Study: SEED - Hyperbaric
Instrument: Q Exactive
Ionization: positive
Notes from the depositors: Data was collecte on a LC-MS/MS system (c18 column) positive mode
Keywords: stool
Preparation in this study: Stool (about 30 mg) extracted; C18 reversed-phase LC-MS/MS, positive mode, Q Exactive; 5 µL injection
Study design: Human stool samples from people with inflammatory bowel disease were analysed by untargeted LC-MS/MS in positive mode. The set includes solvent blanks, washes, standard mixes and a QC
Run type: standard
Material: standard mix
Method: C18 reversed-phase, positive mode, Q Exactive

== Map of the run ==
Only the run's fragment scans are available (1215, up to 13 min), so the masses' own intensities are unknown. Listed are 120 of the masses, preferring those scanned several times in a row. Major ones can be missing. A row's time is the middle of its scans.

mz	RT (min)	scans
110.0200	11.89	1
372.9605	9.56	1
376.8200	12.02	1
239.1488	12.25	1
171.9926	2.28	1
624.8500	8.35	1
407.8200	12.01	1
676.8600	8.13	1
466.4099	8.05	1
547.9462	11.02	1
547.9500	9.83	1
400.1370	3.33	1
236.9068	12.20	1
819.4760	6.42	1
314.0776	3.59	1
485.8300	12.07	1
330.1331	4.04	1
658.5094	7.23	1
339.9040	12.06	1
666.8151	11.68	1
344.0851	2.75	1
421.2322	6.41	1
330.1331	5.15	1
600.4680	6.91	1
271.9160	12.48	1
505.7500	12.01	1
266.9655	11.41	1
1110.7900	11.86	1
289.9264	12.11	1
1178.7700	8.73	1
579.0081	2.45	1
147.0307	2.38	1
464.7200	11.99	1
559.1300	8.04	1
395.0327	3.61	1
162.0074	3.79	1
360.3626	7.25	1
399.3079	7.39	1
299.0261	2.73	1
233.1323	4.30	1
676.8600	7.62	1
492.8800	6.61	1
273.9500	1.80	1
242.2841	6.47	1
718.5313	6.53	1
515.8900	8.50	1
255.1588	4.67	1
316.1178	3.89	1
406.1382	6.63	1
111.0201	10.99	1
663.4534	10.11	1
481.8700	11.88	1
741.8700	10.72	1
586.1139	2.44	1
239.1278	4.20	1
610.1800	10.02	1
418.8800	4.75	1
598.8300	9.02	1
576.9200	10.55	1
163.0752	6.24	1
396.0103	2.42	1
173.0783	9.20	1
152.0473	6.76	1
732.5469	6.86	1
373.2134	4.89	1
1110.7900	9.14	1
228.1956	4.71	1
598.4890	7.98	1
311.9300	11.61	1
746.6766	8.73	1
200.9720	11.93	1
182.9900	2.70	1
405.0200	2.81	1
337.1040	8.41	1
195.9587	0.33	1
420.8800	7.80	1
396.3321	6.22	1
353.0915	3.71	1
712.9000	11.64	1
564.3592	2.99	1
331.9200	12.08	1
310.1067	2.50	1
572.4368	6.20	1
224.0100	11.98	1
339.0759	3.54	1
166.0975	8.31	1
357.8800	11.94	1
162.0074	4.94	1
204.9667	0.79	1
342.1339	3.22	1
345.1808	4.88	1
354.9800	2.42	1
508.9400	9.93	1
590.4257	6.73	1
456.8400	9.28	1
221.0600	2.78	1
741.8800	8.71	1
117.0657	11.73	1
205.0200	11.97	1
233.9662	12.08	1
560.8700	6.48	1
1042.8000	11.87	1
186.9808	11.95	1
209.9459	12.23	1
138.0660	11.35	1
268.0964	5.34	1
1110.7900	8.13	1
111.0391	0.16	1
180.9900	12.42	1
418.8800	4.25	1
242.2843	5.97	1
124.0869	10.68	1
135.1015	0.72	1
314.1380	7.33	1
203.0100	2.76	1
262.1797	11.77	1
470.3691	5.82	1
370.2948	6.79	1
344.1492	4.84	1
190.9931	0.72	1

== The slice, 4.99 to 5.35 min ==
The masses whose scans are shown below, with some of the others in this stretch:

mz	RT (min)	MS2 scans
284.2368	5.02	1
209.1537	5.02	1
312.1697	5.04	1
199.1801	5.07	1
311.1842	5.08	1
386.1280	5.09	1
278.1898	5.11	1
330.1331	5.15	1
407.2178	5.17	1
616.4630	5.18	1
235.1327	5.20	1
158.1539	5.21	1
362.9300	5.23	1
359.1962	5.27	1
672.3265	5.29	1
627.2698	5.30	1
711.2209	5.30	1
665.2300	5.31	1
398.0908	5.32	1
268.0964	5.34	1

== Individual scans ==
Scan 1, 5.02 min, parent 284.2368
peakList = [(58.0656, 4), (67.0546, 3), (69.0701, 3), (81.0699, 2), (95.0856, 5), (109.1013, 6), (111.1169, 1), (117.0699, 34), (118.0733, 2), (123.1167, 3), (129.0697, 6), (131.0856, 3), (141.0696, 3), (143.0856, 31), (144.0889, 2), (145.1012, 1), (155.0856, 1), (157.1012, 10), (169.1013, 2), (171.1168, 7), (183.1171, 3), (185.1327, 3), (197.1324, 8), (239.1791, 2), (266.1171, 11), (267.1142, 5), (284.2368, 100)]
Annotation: Likely formula C20H29N ([M+H]+, ion C20H30N+). (p = 0.90).
Chance of each structure for C20H29N [M+H]+:
CN(C)CCC=C1c2ccccc2CCC2CCCCC12, p=0.28
something else, p=0.72

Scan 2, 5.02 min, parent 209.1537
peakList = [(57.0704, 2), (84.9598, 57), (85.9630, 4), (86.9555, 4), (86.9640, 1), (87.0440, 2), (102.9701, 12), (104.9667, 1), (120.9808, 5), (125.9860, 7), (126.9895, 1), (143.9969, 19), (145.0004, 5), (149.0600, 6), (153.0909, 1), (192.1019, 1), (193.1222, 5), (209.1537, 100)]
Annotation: Best ion formula, uncertain: C13H21O2+. This spectrum alone may not be enough to confirm it.

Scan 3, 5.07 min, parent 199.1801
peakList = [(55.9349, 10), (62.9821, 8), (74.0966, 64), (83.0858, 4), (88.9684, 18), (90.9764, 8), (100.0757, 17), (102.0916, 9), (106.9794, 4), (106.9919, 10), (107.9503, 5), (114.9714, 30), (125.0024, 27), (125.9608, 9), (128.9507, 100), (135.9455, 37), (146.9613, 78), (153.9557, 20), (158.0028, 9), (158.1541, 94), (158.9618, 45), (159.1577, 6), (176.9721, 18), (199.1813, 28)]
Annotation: Best ion formula, uncertain: C11H23N2O+. Some main peaks are unassigned, so the spectrum may be mixed.

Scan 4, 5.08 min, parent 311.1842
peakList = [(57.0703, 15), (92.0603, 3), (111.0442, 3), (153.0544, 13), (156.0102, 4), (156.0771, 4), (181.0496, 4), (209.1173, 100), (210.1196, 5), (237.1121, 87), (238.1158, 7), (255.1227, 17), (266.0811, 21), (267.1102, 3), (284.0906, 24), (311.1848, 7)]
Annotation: Precursor loses C4H8 to 255.1227. Likely formula C17H26O5 ([M+H]+, ion C17H27O5+). A better scan would help confirm this. (p = 0.76)

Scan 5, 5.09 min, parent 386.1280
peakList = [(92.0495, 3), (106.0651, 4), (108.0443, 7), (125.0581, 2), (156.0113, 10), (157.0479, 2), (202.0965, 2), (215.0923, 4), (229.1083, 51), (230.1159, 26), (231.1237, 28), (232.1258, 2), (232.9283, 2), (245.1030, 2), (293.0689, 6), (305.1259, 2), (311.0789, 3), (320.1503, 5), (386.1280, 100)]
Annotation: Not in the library, but it fragments like Sulfapyrazole (Cc1cc(NS(=O)(=O)c2ccc(N)cc2)n(-c2ccccc2)n1) offset by +57.0215 = +C2H3NO. Formula C18H19N5O3S, [M+H]+. The formula is firmer than the structure.

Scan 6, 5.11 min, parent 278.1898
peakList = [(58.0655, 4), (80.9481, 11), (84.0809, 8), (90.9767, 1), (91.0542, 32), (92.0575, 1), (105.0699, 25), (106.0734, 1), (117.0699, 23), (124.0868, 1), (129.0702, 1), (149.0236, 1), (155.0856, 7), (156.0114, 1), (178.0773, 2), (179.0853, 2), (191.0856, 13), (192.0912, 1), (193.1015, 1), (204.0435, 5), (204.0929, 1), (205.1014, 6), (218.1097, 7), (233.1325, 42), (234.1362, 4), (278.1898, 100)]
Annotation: [M+H]+, C20H23N, CN(C)CCC=C1c2ccccc2CCc2ccccc21, Amitriptyline [level 2]

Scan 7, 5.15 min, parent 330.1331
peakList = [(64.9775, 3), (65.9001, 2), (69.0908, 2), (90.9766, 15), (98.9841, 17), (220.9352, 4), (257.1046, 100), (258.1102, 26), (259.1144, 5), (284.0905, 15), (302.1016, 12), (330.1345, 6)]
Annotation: Precursor loses C2H4 to 302.1016, C2H6O to 284.0905. Best ion formula, uncertain: C18H20NO5+. (p = 0.77)

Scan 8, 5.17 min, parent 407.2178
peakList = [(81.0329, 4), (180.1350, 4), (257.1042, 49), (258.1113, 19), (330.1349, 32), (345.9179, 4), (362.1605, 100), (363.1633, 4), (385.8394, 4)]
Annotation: Precursor loses C2H7N to 362.1605. Candidate ion formulas, none certain: C21H31N2O6+ 0.26.

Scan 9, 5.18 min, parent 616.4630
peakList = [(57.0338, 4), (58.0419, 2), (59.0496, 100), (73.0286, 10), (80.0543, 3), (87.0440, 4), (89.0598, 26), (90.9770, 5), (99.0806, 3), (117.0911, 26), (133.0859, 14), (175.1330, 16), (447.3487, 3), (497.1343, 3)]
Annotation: Tentatively PPG (10), CC(O)COC(C)COC(C)COC(C)COC(C)COC(C)COC(C)COC(C)COC(C)COC(C)CO (C30H62O11, [M+NH4]+). (p = 0.59).
Chance of each structure for C30H62O11 [M+NH4]+:
PPG (10), CC(O)COC(C)COC(C)COC(C)COC(C)COC(C)COC(C)COC(C)COC(C)COC(C)CO, p=0.59
something else, p=0.41

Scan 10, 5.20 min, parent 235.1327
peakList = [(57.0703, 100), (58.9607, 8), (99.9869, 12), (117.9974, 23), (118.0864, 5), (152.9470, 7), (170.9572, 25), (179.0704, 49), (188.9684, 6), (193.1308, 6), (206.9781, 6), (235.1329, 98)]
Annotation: Precursor loses C4H8 to 179.0704. Likely formula C14H18O3 ([M+H]+, ion C14H19O3+). (p = 0.86)

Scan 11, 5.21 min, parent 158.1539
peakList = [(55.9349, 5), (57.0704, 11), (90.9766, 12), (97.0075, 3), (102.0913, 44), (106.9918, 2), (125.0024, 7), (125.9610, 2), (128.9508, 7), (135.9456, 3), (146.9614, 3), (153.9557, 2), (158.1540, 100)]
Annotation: Precursor loses C4H8 to 102.0913. Composition C9H20NO+; not identified further. A better scan would help confirm this. (p = 0.98)

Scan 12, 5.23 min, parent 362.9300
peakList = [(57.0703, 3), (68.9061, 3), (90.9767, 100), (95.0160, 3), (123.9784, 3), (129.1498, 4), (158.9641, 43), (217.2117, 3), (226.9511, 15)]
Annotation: Reads as salt cluster ion. (p = 0.97)

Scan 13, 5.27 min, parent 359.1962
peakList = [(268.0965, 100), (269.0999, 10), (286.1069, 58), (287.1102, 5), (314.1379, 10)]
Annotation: Precursor loses C2H7N to 314.1379. Best ion formula, uncertain: C20H27N2O4+. Some main peaks are unassigned, so the spectrum may be mixed.

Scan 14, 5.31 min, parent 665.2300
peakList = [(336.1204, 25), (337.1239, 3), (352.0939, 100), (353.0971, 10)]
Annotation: Candidate ion formulas, none certain: C28H41O18+ 0.48.

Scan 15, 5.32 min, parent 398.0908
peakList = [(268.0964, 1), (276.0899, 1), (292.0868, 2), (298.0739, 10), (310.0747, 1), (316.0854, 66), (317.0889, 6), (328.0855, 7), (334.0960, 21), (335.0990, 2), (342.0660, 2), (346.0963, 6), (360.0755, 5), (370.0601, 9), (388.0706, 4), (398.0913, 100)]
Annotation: Precursor loses C2H4 to 370.0601. Candidate ion formulas, none certain: C17H20NO8S+ 0.36.

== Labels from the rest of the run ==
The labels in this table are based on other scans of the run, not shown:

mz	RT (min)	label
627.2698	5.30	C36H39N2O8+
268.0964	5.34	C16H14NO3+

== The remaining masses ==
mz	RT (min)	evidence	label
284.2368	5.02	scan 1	probably C20H29N [M+H]+
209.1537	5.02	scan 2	tentatively C13H21O2+
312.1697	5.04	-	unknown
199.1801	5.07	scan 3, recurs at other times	tentatively C11H23N2O+ (the spectrum may be mixed) (perhaps background, or a peak's tail)
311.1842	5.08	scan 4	probably C17H26O5 [M+H]+
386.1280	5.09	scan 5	probably C18H19N5O3S [M+H]+
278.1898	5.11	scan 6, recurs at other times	putatively Amitriptyline, C20H23N [M+H]+ (perhaps background, or a peak's tail)
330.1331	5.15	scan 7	tentatively C18H20NO5+
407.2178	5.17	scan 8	unknown
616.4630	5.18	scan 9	tentatively PPG (10), C30H62O11 [M+NH4]+, usually a lab contaminant
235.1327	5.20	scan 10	probably C14H18O3 [M+H]+
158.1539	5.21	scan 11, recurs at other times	probably C9H20NO+ (perhaps background, or a peak's tail)
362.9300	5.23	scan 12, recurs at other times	probably a salt cluster ion (perhaps background, or a peak's tail)
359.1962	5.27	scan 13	tentatively C20H27N2O4+ (the spectrum may be mixed)
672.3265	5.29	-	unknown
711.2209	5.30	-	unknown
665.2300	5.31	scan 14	unknown
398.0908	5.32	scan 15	unknown